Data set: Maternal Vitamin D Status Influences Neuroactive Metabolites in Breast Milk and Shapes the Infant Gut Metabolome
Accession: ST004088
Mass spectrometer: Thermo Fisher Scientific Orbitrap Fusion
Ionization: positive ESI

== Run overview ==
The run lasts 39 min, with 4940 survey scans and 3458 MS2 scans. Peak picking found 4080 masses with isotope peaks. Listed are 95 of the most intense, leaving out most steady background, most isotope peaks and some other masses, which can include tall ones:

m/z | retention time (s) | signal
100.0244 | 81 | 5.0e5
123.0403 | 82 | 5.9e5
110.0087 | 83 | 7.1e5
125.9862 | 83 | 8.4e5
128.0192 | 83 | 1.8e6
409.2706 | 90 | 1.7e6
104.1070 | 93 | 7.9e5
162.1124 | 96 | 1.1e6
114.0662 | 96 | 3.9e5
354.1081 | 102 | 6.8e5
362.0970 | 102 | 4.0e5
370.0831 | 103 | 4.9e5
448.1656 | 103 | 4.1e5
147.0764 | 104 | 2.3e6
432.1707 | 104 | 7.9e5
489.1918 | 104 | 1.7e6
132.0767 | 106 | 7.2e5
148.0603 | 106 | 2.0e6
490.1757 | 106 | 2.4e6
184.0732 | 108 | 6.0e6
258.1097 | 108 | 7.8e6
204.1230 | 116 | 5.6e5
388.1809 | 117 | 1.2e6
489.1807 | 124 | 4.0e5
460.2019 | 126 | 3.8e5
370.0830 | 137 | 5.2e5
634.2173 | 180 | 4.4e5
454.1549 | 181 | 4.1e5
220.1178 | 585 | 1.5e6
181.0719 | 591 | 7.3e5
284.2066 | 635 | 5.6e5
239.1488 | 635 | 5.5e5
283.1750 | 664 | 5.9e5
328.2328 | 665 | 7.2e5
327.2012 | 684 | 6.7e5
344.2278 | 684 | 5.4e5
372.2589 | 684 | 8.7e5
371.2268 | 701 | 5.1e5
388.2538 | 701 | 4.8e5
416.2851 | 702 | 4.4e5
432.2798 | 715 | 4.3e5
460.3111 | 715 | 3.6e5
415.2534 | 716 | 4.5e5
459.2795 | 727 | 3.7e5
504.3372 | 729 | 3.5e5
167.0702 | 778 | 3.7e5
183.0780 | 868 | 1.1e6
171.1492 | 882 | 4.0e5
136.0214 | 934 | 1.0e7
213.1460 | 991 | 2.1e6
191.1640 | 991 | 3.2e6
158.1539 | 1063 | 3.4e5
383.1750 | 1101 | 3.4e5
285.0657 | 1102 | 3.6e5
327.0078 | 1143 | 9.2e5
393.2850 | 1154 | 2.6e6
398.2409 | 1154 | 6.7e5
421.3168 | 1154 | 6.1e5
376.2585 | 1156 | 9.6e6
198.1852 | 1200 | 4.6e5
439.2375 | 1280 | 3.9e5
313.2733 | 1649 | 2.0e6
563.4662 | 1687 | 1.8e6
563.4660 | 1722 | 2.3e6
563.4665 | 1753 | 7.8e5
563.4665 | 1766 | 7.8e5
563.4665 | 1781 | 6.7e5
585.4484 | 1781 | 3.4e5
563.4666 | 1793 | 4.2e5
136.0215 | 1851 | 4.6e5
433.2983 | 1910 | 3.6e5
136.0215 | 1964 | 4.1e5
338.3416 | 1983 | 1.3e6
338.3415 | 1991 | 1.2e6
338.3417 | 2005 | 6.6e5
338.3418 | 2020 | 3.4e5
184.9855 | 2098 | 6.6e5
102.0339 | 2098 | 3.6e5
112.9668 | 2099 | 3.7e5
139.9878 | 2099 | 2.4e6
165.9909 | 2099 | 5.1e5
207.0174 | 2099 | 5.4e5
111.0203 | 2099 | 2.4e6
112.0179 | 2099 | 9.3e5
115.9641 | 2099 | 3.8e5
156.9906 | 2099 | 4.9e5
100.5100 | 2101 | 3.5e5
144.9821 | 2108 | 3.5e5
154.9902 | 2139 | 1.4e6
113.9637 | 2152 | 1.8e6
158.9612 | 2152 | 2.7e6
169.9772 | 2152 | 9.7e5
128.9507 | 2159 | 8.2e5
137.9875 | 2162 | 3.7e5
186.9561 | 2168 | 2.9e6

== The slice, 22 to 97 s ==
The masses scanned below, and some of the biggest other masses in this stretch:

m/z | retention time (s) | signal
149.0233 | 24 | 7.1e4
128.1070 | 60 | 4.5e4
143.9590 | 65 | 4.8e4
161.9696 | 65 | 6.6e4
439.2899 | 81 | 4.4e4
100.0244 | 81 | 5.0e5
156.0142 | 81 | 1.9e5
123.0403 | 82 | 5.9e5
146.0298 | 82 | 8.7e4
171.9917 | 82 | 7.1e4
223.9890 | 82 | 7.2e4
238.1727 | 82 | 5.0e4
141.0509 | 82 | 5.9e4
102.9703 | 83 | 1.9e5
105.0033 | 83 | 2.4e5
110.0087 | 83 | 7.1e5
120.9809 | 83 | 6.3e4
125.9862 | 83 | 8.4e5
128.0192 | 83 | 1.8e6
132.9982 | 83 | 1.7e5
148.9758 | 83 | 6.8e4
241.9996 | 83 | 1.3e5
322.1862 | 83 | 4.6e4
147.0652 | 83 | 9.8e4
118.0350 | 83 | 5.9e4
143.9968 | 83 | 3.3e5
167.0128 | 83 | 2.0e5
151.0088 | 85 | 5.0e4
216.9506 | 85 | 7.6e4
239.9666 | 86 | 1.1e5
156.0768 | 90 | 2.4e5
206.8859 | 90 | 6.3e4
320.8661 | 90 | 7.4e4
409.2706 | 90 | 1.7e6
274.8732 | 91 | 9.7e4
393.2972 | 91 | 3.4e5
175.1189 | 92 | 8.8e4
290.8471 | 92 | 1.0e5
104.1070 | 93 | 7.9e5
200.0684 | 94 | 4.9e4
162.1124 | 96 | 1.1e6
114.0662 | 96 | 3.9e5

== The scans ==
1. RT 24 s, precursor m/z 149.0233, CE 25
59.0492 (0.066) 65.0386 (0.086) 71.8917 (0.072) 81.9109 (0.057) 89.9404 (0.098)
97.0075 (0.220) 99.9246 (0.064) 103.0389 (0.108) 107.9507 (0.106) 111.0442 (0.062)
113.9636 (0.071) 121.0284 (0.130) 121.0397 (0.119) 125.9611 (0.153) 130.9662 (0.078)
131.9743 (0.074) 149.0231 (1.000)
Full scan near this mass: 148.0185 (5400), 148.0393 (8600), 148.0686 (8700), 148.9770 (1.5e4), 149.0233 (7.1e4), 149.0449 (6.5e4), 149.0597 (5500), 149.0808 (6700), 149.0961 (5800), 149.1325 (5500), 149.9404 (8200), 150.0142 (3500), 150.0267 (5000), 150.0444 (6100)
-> The ion is C8H5O3+. A better scan would help confirm this. The spectrum may be mixed.

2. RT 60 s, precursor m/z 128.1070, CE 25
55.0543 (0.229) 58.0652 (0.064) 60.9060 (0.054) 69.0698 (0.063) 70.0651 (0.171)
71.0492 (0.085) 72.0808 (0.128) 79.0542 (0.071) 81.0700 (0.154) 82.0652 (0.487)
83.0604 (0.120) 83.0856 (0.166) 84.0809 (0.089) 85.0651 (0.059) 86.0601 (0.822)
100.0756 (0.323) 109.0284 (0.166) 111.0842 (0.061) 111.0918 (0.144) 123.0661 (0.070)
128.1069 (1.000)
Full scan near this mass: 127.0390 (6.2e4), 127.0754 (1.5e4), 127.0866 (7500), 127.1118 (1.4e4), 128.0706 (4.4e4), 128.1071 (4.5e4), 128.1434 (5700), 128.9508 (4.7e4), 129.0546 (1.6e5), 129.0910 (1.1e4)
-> C7H14NO+; most likely C7H13NO as [M+H]+. No structure assigned. The spectrum may be mixed.
Peak assignments:
128.1069 = C7H14NO+ precursor
100.0756 = C5H10NO+
86.0601 = C4H8NO+
85.0651 = C5H9O+
84.0809 = C5H10N+
83.0856 = C6H11+
82.0652 = C5H8N+
81.0700 = C6H9+
79.0542 = C6H7+
72.0808 = C4H10N+
71.0492 = C4H7O+
70.0651 = C4H8N+
69.0698 = C5H9+
58.0652 = C3H8N+
55.0543 = C4H7+

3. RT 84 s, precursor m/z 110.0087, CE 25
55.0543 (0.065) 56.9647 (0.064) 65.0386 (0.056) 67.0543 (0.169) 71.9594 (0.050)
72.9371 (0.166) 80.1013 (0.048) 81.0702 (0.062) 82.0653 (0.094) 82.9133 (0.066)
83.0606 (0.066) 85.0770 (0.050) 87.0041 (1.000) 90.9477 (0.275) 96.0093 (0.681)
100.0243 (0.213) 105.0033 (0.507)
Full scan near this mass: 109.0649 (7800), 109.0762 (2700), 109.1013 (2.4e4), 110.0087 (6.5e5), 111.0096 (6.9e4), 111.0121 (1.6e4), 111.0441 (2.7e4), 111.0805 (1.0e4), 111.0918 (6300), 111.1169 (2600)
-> Likely magnesium adduct ion: MgC3H4NO2+. A better scan would help confirm this.

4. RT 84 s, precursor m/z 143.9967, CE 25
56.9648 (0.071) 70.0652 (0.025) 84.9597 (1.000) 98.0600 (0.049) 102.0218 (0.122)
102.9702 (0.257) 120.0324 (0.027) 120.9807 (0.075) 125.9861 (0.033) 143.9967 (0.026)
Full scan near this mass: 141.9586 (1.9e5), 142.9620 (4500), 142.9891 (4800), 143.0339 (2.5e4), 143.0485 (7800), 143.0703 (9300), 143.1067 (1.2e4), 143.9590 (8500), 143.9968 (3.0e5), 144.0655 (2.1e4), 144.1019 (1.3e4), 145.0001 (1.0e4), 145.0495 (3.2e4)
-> Likely calcium adduct ion: CaC4H5N2Na+.

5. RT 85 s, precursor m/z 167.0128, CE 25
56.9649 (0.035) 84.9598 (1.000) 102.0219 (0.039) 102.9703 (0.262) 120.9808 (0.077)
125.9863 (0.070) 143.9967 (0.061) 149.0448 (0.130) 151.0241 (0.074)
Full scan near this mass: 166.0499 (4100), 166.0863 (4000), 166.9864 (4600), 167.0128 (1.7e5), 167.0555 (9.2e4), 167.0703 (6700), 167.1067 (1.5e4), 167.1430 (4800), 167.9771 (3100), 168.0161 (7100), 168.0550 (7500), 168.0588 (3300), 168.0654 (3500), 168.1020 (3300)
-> Likely calcium adduct ion: CaC5H7N2O2+.

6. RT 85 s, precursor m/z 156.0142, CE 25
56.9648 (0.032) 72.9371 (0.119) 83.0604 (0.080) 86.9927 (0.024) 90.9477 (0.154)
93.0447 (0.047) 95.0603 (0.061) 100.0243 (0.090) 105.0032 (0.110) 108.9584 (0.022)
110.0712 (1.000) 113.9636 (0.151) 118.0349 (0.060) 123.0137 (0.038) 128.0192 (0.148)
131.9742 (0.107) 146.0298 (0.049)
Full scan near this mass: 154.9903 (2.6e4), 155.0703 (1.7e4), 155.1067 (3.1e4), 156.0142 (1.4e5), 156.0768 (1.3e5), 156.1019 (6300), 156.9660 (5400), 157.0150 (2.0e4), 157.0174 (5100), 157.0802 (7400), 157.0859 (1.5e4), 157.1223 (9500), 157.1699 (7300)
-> No annotation. The spectrum may be mixed.

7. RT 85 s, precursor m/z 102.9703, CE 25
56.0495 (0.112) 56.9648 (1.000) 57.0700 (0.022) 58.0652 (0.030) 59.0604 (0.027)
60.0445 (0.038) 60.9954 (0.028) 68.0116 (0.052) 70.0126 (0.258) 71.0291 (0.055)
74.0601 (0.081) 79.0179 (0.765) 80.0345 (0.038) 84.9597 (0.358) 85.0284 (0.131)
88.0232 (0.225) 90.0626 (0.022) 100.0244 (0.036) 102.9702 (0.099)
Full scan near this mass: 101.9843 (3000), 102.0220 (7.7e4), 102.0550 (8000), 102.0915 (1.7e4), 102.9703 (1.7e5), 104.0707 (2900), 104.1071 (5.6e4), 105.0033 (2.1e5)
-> Mass differences fit H2O to 84.9597, CH2O2 to 56.9648.

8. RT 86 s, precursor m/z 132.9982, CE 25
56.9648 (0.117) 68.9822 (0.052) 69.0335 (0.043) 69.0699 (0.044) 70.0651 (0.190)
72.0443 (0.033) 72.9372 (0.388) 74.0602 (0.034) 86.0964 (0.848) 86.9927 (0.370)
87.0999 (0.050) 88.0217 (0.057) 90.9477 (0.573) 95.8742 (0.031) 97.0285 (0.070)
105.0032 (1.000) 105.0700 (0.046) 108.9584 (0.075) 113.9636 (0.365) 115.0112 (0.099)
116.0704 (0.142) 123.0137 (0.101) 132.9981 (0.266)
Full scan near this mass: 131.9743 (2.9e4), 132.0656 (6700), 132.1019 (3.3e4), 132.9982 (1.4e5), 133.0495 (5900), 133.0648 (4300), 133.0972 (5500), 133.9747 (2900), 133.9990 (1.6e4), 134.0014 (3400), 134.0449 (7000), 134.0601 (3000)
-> Mass differences fit CO to 105.0032, CH2O2 to 86.9927.

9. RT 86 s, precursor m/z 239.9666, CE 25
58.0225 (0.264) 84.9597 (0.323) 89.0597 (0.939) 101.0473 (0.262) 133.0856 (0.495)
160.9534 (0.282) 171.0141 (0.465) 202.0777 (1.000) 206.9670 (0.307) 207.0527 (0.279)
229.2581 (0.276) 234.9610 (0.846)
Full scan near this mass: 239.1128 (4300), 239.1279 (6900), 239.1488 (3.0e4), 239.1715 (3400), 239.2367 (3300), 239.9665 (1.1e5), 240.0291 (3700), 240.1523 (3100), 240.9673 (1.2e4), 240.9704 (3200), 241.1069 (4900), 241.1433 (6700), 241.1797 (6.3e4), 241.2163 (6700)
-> Likely inorganic or metal-containing ion. A better scan would help confirm this.

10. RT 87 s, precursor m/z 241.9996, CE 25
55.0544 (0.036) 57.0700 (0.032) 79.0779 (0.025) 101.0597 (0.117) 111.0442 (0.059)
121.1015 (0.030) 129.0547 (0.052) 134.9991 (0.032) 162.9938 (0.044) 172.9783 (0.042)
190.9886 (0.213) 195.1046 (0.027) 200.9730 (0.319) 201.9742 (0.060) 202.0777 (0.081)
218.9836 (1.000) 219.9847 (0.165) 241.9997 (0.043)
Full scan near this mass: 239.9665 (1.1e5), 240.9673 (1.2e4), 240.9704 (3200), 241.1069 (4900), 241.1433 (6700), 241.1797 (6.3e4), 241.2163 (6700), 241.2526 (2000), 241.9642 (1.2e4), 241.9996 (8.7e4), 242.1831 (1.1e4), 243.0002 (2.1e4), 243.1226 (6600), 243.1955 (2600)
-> Likely inorganic or metal-containing ion.

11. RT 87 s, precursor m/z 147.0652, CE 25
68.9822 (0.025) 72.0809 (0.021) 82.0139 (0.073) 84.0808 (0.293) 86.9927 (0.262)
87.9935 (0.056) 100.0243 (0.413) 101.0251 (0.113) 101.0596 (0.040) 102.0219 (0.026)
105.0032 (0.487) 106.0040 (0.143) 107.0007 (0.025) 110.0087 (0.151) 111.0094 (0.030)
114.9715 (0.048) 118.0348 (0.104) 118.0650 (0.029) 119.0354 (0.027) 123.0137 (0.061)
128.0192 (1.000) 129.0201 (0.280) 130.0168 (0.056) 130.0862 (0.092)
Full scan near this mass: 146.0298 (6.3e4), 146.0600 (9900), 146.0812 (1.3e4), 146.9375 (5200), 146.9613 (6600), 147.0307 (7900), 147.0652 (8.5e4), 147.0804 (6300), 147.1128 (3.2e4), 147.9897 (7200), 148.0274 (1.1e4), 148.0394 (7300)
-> Low-mass fragments fit 84.0808 C5H10N+.

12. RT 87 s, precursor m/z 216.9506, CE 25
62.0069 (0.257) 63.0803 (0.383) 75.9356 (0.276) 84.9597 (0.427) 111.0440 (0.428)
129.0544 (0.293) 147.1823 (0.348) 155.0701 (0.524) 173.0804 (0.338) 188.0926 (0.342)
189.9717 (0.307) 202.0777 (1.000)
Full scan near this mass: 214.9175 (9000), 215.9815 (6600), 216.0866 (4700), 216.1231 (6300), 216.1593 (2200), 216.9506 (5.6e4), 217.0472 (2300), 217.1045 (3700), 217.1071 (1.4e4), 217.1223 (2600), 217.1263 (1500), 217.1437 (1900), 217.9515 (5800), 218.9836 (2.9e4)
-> Likely inorganic or metal-containing ion. A better scan would help confirm this.

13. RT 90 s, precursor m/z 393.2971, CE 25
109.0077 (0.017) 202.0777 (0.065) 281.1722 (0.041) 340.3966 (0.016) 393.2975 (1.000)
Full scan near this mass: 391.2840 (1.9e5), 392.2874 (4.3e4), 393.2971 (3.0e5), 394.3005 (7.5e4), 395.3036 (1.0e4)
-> Ion formula probably C22H42NaO4+.

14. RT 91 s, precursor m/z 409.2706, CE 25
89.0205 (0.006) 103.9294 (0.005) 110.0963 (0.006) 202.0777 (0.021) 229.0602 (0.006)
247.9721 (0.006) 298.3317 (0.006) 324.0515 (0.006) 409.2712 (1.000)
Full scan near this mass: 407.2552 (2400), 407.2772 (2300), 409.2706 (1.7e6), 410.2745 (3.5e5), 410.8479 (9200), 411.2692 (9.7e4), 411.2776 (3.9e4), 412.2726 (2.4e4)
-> Ion formula probably C22H42KO4+. Another ion of the same compound would help confirm this.

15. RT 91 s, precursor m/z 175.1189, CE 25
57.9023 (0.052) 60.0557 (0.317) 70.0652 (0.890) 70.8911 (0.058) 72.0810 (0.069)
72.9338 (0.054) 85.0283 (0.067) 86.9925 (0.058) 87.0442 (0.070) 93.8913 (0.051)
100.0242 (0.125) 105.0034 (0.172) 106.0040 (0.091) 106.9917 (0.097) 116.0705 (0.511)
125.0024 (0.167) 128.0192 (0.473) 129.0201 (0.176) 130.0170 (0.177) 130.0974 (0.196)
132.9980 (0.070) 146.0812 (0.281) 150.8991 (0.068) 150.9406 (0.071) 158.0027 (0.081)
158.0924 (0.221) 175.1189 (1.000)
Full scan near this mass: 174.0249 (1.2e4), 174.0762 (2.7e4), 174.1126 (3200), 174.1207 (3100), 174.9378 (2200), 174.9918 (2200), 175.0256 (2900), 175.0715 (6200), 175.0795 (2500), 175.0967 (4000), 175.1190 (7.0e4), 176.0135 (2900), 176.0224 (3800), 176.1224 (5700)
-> Tentatively Arginine, NC(N)=NCCCC(N)C(=O)O (C6H14N4O2, [M+H]+). Likely class: Carboxylic acids and derivatives.
Structure candidates for C6H14N4O2 [M+H]+, most likely first:
Arginine, NC(N)=NCCCC(N)C(=O)O 0.58
something else 0.42
Peak assignments:
175.1189 = C6H15N4O2+ precursor
158.0924 = C6H12N3O2+
130.0974 = C5H12N3O+
116.0705 = C5H10NO2+
87.0442 = C4H7O2+
85.0283 = C4H5O2+
72.0810 = C4H10N+
70.0652 = C4H8N+

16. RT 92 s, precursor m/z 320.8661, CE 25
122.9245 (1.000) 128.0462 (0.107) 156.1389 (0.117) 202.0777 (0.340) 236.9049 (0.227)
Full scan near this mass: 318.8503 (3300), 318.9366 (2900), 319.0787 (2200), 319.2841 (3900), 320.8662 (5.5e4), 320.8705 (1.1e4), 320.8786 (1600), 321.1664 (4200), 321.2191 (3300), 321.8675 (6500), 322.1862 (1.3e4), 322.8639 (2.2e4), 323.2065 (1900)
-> Likely inorganic or metal-containing ion. A better scan would help confirm this.

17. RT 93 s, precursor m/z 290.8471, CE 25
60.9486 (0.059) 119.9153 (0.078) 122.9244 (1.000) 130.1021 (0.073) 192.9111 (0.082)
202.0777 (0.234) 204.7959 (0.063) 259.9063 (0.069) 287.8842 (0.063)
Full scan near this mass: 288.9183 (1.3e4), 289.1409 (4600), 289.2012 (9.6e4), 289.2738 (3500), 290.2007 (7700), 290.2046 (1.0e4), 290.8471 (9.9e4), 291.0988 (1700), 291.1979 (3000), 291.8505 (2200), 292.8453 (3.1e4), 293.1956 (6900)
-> Likely inorganic or metal-containing ion.

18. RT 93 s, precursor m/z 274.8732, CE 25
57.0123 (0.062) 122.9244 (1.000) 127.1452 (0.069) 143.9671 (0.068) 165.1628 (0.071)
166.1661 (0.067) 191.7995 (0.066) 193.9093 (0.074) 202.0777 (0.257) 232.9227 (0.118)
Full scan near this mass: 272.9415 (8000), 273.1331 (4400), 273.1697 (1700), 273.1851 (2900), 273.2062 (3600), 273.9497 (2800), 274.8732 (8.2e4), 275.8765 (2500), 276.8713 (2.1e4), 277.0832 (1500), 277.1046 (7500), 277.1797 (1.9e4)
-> Likely inorganic or metal-containing ion. A better scan would help confirm this.

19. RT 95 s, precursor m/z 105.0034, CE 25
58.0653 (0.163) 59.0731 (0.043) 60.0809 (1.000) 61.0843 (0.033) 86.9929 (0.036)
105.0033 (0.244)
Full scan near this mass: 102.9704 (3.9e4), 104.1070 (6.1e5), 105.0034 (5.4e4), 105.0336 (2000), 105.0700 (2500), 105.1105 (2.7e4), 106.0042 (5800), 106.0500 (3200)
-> Unassigned.

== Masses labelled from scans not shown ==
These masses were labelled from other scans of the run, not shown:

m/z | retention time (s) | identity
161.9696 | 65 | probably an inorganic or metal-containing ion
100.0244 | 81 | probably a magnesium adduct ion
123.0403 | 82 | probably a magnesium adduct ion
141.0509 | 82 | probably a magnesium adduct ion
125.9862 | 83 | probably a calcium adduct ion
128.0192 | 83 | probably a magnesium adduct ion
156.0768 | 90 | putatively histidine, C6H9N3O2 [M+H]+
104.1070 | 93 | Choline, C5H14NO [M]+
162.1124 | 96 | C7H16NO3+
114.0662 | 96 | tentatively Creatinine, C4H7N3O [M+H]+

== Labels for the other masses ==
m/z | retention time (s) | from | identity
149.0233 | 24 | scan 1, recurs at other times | probably C8H5O3+ (the spectrum may be mixed) (perhaps background, or a peak's tail)
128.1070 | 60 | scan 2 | probably C7H13NO [M+H]+ (the spectrum may be mixed)
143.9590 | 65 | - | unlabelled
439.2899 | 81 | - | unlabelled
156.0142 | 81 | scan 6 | unlabelled
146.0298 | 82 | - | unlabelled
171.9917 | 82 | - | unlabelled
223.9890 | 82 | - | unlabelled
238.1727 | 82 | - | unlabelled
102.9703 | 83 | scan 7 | unlabelled
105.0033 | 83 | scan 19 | unlabelled
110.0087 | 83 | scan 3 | probably a magnesium adduct ion
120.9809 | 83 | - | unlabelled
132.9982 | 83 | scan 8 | unlabelled
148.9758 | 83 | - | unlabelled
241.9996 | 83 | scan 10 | probably an inorganic or metal-containing ion
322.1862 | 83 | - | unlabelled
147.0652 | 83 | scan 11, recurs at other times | unlabelled (perhaps background, or a peak's tail)
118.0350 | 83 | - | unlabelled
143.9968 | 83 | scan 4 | probably a calcium adduct ion
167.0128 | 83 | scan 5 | probably a calcium adduct ion
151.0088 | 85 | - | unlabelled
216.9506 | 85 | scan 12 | probably an inorganic or metal-containing ion
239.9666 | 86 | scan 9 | probably an inorganic or metal-containing ion
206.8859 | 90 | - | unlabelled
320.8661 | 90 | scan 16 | probably an inorganic or metal-containing ion
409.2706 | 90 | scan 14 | tentatively C22H42KO4+
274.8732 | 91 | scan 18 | probably an inorganic or metal-containing ion
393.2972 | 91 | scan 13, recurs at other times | tentatively C22H42NaO4+ (perhaps background, or a peak's tail)
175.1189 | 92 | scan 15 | tentatively Arginine, C6H14N4O2 [M+H]+
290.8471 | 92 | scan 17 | probably an inorganic or metal-containing ion
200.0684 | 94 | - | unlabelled